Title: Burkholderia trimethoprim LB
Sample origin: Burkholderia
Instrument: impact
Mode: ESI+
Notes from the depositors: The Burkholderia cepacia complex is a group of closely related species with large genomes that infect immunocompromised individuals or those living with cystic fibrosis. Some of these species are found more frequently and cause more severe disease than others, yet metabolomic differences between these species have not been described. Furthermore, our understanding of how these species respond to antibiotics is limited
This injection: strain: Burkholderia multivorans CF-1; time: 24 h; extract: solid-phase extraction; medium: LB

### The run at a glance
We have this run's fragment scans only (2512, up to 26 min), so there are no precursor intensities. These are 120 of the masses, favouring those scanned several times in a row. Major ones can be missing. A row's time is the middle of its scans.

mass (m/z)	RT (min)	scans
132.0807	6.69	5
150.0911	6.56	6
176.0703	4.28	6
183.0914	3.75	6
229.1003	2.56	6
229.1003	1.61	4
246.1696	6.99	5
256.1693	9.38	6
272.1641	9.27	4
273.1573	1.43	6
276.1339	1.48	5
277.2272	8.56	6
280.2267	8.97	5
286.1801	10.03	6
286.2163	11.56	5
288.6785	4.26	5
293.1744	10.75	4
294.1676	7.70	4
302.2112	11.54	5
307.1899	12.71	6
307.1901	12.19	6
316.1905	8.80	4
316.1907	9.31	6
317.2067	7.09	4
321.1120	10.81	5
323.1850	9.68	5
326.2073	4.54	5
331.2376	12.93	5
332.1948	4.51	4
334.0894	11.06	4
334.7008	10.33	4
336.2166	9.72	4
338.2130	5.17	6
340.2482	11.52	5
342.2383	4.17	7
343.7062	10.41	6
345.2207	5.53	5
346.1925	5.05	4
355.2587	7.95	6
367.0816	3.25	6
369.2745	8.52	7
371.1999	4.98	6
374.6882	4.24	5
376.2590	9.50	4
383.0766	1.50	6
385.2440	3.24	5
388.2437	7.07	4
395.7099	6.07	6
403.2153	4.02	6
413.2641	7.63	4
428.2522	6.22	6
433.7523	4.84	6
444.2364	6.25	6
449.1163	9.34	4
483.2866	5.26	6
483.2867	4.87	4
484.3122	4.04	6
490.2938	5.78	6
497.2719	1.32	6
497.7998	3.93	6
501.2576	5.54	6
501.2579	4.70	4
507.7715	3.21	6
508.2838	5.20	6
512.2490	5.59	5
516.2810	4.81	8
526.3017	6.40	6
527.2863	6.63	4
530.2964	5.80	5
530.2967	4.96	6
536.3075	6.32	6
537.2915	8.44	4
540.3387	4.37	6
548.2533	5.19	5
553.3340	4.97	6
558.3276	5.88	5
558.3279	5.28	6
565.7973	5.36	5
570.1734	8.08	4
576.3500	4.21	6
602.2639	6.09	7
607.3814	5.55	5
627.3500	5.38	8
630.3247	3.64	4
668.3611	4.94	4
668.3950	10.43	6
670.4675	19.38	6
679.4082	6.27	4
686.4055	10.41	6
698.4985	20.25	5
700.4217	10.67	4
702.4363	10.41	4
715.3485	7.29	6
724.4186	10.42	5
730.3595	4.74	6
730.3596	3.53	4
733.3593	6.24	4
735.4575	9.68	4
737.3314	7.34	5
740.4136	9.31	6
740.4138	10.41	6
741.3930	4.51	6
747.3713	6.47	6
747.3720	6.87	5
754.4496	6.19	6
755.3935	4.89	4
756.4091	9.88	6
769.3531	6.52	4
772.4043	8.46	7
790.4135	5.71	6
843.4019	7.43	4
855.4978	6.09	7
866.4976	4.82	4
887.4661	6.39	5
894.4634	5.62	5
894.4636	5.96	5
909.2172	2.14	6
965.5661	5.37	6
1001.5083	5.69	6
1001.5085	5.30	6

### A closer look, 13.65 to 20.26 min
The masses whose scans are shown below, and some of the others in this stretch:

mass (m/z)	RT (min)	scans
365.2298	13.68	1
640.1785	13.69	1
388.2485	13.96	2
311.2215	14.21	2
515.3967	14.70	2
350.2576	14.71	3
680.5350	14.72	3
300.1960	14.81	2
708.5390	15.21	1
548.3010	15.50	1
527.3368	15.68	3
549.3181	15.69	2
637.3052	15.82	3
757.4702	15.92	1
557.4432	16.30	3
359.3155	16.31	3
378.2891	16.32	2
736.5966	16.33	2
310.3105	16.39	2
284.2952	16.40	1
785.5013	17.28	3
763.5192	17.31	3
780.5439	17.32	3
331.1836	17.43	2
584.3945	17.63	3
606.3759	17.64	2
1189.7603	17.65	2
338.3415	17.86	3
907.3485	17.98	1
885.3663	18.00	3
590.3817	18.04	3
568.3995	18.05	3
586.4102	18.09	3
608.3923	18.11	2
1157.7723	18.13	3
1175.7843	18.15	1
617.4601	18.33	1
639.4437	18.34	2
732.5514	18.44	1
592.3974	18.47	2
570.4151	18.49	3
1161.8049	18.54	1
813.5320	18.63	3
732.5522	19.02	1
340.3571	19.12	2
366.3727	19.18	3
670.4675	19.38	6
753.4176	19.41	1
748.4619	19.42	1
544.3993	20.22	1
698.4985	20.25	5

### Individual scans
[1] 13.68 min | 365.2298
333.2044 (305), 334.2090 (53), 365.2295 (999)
C19H34NaO5+; most likely C19H34O5 as [M+Na]+. No structure assigned. (p = 0.97).
Peaks: 365.2295 = precursor; 333.2044 = C18H30NaO4+ loss of CH4O

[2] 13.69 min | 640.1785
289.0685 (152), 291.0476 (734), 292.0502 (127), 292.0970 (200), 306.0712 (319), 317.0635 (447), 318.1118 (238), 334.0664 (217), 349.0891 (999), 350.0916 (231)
Tentative formulas, best first: C33H31NNaO11+ 0.10. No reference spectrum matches.

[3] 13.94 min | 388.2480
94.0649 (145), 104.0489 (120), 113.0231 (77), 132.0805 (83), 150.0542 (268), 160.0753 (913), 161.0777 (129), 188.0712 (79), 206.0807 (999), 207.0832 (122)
Tentative formulas, best first: C23H34NO4+ 0.87. If C23H34NO4+: assigned ions: 206.0807 C11H12NO3+, 188.0712 C11H10NO2+, 160.0753 C10H10NO+, 150.0542 C8H8NO2+, 132.0805 C9H10N+, 113.0231 C5H5O3+, 104.0489 C7H6N+, 94.0649 C6H8N+. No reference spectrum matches.

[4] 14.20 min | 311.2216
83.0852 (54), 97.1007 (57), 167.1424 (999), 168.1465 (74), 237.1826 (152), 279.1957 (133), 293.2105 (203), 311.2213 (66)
Composition C18H31O4+; not identified further. (p = 0.96).
Peaks: 311.2213 = precursor; 293.2105 = C18H29O3+ loss of H2O; 279.1957 = C17H27O3+ loss of CH4O; 167.1424 = C11H19O+ loss of C7H12O3; 97.1007 = C7H13+; 83.0852 = C6H11+

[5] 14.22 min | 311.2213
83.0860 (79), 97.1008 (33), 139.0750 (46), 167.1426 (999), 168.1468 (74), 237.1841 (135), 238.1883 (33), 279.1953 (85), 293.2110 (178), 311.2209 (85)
Composition C18H31O4+; not identified further. (p = 0.96).
Peaks: 311.2209 = precursor; 293.2110 = C18H29O3+ loss of H2O; 279.1953 = C17H27O3+ loss of CH4O; 237.1841 = C15H25O2+ loss of C3H6O2; 167.1426 = C11H19O+ loss of C7H12O3; 139.0750 = C8H11O2+ loss of C10H20O2; 83.0860 = C6H11+

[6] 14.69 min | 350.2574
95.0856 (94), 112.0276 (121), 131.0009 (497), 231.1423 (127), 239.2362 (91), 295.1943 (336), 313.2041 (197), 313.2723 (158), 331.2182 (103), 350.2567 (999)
By mass alone: 95.0856 C7H11+. Formula: undetermined. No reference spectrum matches.

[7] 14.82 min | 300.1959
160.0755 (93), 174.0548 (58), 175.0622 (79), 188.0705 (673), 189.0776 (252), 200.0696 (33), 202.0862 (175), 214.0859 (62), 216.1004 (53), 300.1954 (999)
C19H26NO2+; most likely C19H25NO2 as [M+H]+. No structure assigned. (p = 0.82).
Peaks: 300.1954 = precursor; 214.0859 = C13H12NO2+ loss of C6H14; 202.0862 = C12H12NO2+ loss of C7H14; 200.0696 = C12H10NO2+ loss of C7H16; 189.0776 = C11H11NO2+•; 188.0705 = C11H10NO2+ loss of C8H16; 175.0622 = C10H9NO2+•; 174.0548 = C10H8NO2+ loss of C9H18; 160.0755 = C10H10NO+ loss of C9H16O

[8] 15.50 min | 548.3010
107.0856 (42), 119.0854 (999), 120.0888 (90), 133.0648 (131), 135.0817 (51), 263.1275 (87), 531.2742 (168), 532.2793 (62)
Mass differences fit NH3 to 531.2742. By mass alone: 119.0854 C9H11+. Formula: undetermined. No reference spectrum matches.

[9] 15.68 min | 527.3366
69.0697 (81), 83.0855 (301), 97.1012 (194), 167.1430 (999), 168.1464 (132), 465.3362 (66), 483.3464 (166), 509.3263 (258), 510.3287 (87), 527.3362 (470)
Composition C32H47O6+; not identified further. (p = 0.94).
Peaks: 527.3362 = precursor; 509.3263 = C32H45O5+ loss of H2O; 483.3464 = C31H47O4+ loss of CO2; 465.3362 = C31H45O3+ loss of CH2O3; 167.1430 = C11H19O+; 97.1012 = C7H13+; 83.0855 = C6H11+; 69.0697 = C5H9+

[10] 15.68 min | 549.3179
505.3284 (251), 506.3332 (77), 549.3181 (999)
C32H46NaO6+; most likely C32H46O6 as [M+Na]+. No structure assigned. (p = 0.90).
Peaks: 549.3181 = precursor; 505.3284 = C31H46NaO4+ loss of CO2

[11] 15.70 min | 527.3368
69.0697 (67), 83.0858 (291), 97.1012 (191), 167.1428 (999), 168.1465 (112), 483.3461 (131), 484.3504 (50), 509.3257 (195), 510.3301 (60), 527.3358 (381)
Elutes with scan 10, and the two masses fit one molecule, C32H46O6, as [M+Na]+ there and [M+H]+ here. So this ion is probably C32H47O6+.
Peaks: 527.3358 = precursor; 509.3257 = C32H45O5+ loss of H2O; 483.3461 = C31H47O4+ loss of CO2; 167.1428 = C11H19O+; 97.1012 = C7H13+; 83.0858 = C6H11+; 69.0697 = C5H9+

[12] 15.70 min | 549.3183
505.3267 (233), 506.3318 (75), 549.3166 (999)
C32H46NaO6+; most likely C32H46O6 as [M+Na]+. No structure assigned. (p = 0.90).
Peaks: 549.3166 = precursor; 505.3267 = C31H46NaO4+ loss of CO2

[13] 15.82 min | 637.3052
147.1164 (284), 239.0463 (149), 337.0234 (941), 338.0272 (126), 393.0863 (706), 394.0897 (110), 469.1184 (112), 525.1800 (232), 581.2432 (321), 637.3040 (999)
Ion formula probably C33H51O8P2+. (p = 0.58).
Peaks: 637.3040 = precursor; 581.2432 = C29H43O8P2+ loss of C4H8; 525.1800 = C25H35O8P2+ loss of C8H16; 469.1184 = C21H27O8P2+ loss of C12H24; 393.0863 = C15H23O8P2+; 337.0234 = C11H15O8P2+; 239.0463 = C11H12O4P+; 147.1164 = C11H15+
Chance of each structure for C33H50O8P2 [M+H]+: 0.47 CC(C)(C)c1ccc(OP2(=O)OCC3(CO2)COP(=O)(Oc2ccc(C(C)(C)C)cc2C(C)(C)C)OC3)c(C(C)(C)C)c1; 0.53 none of these

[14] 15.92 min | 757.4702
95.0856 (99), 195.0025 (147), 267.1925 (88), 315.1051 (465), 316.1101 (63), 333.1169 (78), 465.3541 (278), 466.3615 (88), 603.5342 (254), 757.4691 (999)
C38H70NaO13+; most likely C38H70O13 as [M+Na]+. No structure assigned. (p = 0.87). Class: Fatty Acyls. A better scan would help confirm this.
Peaks: 757.4691 = precursor; 465.3541 = C26H50NaO5+; 333.1169 = C14H21O9+; 315.1051 = C12H20NaO8+; 267.1925 = C14H28NaO3+; 95.0856 = C7H11+
Chance of each structure for C38H70O13 [M+Na]+: 0.17 CCCCCCCCCCCC(CC(=O)OC(CCCCCCCCC)CC(=O)O)OC1OC(C)C(O)C(O)C1OC1OC(C)C(O)C(O)C1O (in silico); 0.83 none of these

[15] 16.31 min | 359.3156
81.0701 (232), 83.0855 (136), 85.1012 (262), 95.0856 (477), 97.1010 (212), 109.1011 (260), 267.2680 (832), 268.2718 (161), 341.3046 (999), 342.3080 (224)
C21H42O4, [M+H]+: MG 18:0 or an isomer (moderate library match). Branching and the place of the chain on the backbone are not determined.
Peaks: 341.3046 = C21H41O3+ loss of H2O; 267.2680 = C18H35O+ loss of C3H8O3; 109.1011 = C8H13+; 97.1010 = C7H13+; 95.0856 = C7H11+; 85.1012 = C6H13+; 83.0855 = C6H11+; 81.0701 = C6H9+

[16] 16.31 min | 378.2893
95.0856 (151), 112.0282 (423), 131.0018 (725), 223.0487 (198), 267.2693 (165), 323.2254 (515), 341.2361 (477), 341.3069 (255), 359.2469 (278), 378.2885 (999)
By mass alone: 95.0856 C7H11+. Formula: undetermined. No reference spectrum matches.

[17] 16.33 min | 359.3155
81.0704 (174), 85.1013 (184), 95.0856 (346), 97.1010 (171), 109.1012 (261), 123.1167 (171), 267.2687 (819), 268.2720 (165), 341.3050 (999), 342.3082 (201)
[M+H]+ of C21H42O4. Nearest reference: MG 18:0; the fit is partial. Branching and the place of the chain on the backbone are not determined.
Peaks: 341.3050 = C21H41O3+ loss of H2O; 267.2687 = C18H35O+ loss of C3H8O3; 123.1167 = C9H15+; 109.1012 = C8H13+; 97.1010 = C7H13+; 95.0856 = C7H11+; 85.1013 = C6H13+; 81.0704 = C6H9+

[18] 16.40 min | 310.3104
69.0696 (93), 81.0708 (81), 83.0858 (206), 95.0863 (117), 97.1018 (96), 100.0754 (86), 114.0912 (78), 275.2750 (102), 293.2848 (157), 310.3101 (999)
C20H40NO+; most likely C20H39NO as [M+H]+. No structure assigned. (p = 0.83).
Peaks: 310.3101 = precursor; 293.2848 = C20H37O+ loss of NH3; 114.0912 = C6H12NO+ loss of C14H28; 100.0754 = C5H10NO+; 97.1018 = C7H13+; 95.0863 = C7H11+; 83.0858 = C6H11+; 81.0708 = C6H9+; 69.0696 = C5H9+

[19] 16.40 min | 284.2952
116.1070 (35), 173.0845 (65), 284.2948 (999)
Composition C18H38NO+; not identified further. A better scan would help confirm this.

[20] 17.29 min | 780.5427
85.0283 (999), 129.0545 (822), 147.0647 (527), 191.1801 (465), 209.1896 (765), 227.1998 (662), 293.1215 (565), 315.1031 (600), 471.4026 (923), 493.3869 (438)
C40H78NO13+; most likely C40H74O13 as [M+NH4]+. No structure assigned. (p = 0.96).
Peaks: 471.4026 = C28H55O5+; 227.1998 = C14H27O2+; 209.1896 = C14H25O+; 191.1801 = C14H23+; 147.0647 = C6H11O4+; 129.0545 = C6H9O3+; 85.0283 = C4H5O2+
Chance of each structure for C40H74O13 [M+NH4]+: 0.43 CCCCCCCCCCCC(CC(=O)O)OC(=O)CC(CCCCCCCCCCC)OC1OC(C)C(O)C(O)C1OC1OC(C)C(O)C(O)C1O; 0.57 none of these

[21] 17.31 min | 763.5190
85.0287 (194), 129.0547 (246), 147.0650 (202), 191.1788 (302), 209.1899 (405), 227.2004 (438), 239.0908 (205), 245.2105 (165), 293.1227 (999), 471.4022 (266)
Comes out with scan 20, and the two masses fit one molecule, C40H74O13, as [M+NH4]+ there and [M+H]+ here. Tentatively CCCCCCCCCCCC(CC(=O)O)OC(=O)CC(CCCCCCCCCCC)OC1OC(C)C(O)C(O)C1OC1OC(C)C(O)C(O)C1O or a related isomer (C40H74O13, [M+H]+). (p = 0.55).
Peaks: 293.1227 = C12H21O8+; 245.2105 = C14H29O3+; 239.0908 = C12H15O5+; 227.2004 = C14H27O2+; 209.1899 = C14H25O+; 191.1788 = C14H23+; 147.0650 = C6H11O4+; 129.0547 = C6H9O3+; 85.0287 = C4H5O2+

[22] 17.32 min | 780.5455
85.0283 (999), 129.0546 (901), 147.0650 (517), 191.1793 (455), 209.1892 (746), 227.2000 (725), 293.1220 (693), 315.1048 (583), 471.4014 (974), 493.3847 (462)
Appears at about the same time as scan 21, and the two masses fit one molecule, C40H74O13, as [M+H]+ there and [M+NH4]+ here. The ion is then C40H78NO13+.
Peaks: 293.1220 = C12H21O8+; 227.2000 = C14H27O2+; 209.1892 = C14H25O+; 191.1793 = C14H23+; 147.0650 = C6H11O4+; 129.0546 = C6H9O3+; 85.0283 = C4H5O2+
Chance of each structure for C40H74O13 [M+NH4]+: 0.43 CCCCCCCCCCCC(CC(=O)O)OC(=O)CC(CCCCCCCCCCC)OC1OC(C)C(O)C(O)C1OC1OC(C)C(O)C(O)C1O; 0.57 none of these

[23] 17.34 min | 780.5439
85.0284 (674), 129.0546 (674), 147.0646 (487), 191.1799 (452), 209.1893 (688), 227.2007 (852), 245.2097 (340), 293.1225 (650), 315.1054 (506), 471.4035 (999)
Comes out with scan 21, and the two masses fit one molecule, C40H74O13, as [M+H]+ there and [M+NH4]+ here. That would make the ion C40H78NO13+.
Peaks: 471.4035 = C28H55O5+; 293.1225 = C12H21O8+; 227.2007 = C14H27O2+; 209.1893 = C14H25O+; 191.1799 = C14H23+; 147.0646 = C6H11O4+; 129.0546 = C6H9O3+; 85.0284 = C4H5O2+
Chance of each structure for C40H74O13 [M+NH4]+: 0.43 CCCCCCCCCCCC(CC(=O)O)OC(=O)CC(CCCCCCCCCCC)OC1OC(C)C(O)C(O)C1OC1OC(C)C(O)C(O)C1O; 0.57 none of these

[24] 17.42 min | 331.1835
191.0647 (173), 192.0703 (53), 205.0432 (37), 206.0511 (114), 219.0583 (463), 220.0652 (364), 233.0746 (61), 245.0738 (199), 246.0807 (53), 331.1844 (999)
Ion formula probably C19H27N2OS+. (p = 0.65).
Peaks: 331.1844 = precursor; 245.0738 = C13H13N2OS+ loss of C6H14; 233.0746 = C12H13N2OS+ loss of C7H14; 219.0583 = C11H11N2OS+ loss of C8H16; 206.0511 = C10H10N2OS+•; 205.0432 = C10H9N2OS+ loss of C9H18

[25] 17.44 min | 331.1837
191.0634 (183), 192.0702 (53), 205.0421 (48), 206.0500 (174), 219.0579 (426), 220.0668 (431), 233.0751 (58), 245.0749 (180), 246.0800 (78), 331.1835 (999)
Ion formula probably C19H27N2OS+. (p = 0.65).
Peaks: 331.1835 = precursor; 245.0749 = C13H13N2OS+ loss of C6H14; 233.0751 = C12H13N2OS+ loss of C7H14; 220.0668 = C11H12N2OS+•; 219.0579 = C11H11N2OS+ loss of C8H16; 206.0500 = C10H10N2OS+•; 205.0421 = C10H9N2OS+ loss of C9H18; 191.0634 = C10H11N2S+ loss of C9H16O

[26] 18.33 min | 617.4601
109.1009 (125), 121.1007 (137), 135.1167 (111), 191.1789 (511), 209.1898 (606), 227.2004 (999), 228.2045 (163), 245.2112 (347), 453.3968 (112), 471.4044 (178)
C34H65O9+; most likely C34H64O9 as [M+H]+. No structure assigned. (p = 0.98).
Peaks: 471.4044 = C28H55O5+ loss of C6H10O4; 245.2112 = C14H29O3+; 227.2004 = C14H27O2+; 209.1898 = C14H25O+; 191.1789 = C14H23+; 135.1167 = C10H15+; 121.1007 = C9H13+; 109.1009 = C8H13+
Chance of each structure for C34H64O9 [M+H]+: 0.44 CCCCCCCCCCCC(CC(=O)O)OC(=O)CC(CCCCCCCCCCC)OC1OC(C)C(O)C(O)C1O; 0.56 none of these

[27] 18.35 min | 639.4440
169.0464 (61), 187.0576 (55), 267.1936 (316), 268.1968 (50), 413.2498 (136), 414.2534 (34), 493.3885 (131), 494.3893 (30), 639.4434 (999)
Comes out with scan 26, and together they fit one molecule, C34H64O9, as [M+H]+ there and [M+Na]+ here. Tentatively CCCCCCCCCCCC(CC(=O)O)OC(=O)CC(CCCCCCCCCCC)OC1OC(C)C(O)C(O)C1O or a related isomer (C34H64O9, [M+Na]+). (p = 0.60).
Peaks: 639.4434 = precursor; 493.3885 = C30H53O5+; 413.2498 = C20H38NaO7+; 267.1936 = C14H28NaO3+; 187.0576 = C6H12NaO5+; 169.0464 = C6H10NaO4+

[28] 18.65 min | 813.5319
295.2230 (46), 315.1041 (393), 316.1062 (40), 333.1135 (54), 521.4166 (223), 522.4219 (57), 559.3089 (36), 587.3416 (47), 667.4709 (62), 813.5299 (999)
C42H78NaO13+; most likely C42H78O13 as [M+Na]+. No structure assigned. (p = 0.95).
Peaks: 813.5299 = precursor; 521.4166 = C30H58NaO5+; 315.1041 = C12H20NaO8+
Chance of each structure for C42H78O13 [M+Na]+: 0.08 CCCCCCCCCCCCCC(CC(=O)O)OC(=O)CC(CCCCCCCCCCC)OC1OC(C)C(O)C(O)C1OC1OC(C)C(O)C(O)C1O (in silico); 0.05 CCCCCCCCCCCCCC(CC(=O)OC(CCCCCCCCCCC)CC(=O)O)OC1OC(C)C(O)C(O)C1OC1OC(C)C(O)C(O)C1O (in silico); 0.87 none of these

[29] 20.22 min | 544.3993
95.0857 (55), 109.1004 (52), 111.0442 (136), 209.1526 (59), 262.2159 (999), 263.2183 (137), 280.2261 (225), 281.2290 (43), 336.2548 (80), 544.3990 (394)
By mass alone: 111.0442 C6H7O2+, 95.0857 C7H11+. Formula: undetermined. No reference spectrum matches.

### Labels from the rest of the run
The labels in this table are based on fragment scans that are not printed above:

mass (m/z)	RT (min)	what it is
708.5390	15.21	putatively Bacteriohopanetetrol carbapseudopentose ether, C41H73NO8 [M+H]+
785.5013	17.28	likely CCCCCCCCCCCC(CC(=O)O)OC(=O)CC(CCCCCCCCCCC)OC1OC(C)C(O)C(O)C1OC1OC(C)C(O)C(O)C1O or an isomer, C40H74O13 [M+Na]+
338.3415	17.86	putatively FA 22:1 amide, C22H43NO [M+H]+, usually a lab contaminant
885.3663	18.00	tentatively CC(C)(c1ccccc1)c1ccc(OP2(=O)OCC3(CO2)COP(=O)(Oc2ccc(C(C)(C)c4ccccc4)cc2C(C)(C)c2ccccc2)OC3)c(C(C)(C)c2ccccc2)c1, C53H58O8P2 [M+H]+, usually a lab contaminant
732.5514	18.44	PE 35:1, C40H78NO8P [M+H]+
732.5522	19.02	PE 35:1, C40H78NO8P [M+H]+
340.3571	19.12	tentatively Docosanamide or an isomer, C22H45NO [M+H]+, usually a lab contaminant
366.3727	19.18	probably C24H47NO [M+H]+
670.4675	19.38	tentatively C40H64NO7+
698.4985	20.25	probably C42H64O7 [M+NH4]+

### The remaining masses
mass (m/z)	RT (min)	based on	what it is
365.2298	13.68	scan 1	probably C19H34O5 [M+Na]+
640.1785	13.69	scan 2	not assigned
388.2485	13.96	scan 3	not assigned
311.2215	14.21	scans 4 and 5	C18H31O4+
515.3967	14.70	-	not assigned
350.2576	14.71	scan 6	not assigned
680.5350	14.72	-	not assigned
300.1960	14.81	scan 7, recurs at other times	probably C19H25NO2 [M+H]+ (perhaps background, or a peak's tail)
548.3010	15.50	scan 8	not assigned
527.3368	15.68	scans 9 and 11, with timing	probably [M+H]+ of the molecule that gives 549.3181 (C32H46O6)
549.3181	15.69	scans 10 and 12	probably C32H46O6 [M+Na]+
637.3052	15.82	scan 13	tentatively C33H51O8P2+
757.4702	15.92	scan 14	probably C38H70O13 [M+Na]+
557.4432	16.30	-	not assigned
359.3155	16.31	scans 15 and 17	tentatively MG 18:0 or an isomer, C21H42O4 [M+H]+
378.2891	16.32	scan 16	not assigned
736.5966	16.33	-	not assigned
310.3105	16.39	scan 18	probably C20H39NO [M+H]+
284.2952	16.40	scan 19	probably C18H38NO+
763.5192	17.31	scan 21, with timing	probably [M+H]+ of the molecule that gives 785.5013 (C40H74O13)
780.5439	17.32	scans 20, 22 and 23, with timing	probably [M+NH4]+ of the molecule that gives 785.5013 (C40H74O13)
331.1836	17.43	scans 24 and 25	tentatively C19H27N2OS+
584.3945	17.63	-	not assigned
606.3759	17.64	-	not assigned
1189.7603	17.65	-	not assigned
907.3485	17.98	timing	probably [M+Na]+ of the molecule that gives 885.3663 (C53H58O8P2), usually a lab contaminant
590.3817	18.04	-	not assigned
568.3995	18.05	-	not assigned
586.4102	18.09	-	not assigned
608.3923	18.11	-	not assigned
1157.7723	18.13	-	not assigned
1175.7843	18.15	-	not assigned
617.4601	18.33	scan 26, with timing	probably [M+H]+ of the molecule that gives 639.4437 (C34H64O9)
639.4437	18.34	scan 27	tentatively CCCCCCCCCCCC(CC(=O)O)OC(=O)CC(CCCCCCCCCCC)OC1OC(C)C(O)C(O)C1O or an isomer, C34H64O9 [M+Na]+
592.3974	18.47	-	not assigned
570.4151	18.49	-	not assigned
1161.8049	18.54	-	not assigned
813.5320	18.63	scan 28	probably C42H78O13 [M+Na]+
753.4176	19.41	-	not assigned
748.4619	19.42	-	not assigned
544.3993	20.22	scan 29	not assigned

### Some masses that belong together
- At 15.69 min, 2 masses probably come from one molecule, C32H46O6: 549.3181 [M+Na]+ and 527.3368 [M+H]+.
- At 17.28 min, 3 masses probably come from one molecule, likely CCCCCCCCCCCC(CC(=O)O)OC(=O)CC(CCCCCCCCCCC)OC1OC(C)C(O)C(O)C1OC1OC(C)C(O)C(O)C1O or an isomer (C40H74O13): 785.5013 [M+Na]+, 763.5192 [M+H]+ and 780.5439 [M+NH4]+.
- At 18.00 min, 2 masses probably come from one molecule, tentatively CC(C)(c1ccccc1)c1ccc(OP2(=O)OCC3(CO2)COP(=O)(Oc2ccc(C(C)(C)c4ccccc4)cc2C(C)(C)c2ccccc2)OC3)c(C(C)(C)c2ccccc2)c1 (C53H58O8P2), usually a lab contaminant: 885.3663 [M+H]+ and 907.3485 [M+Na]+.
- At 18.34 min, 2 masses probably come from one molecule, tentatively CCCCCCCCCCCC(CC(=O)O)OC(=O)CC(CCCCCCCCCCC)OC1OC(C)C(O)C(O)C1O or an isomer (C34H64O9): 639.4437 [M+Na]+ and 617.4601 [M+H]+.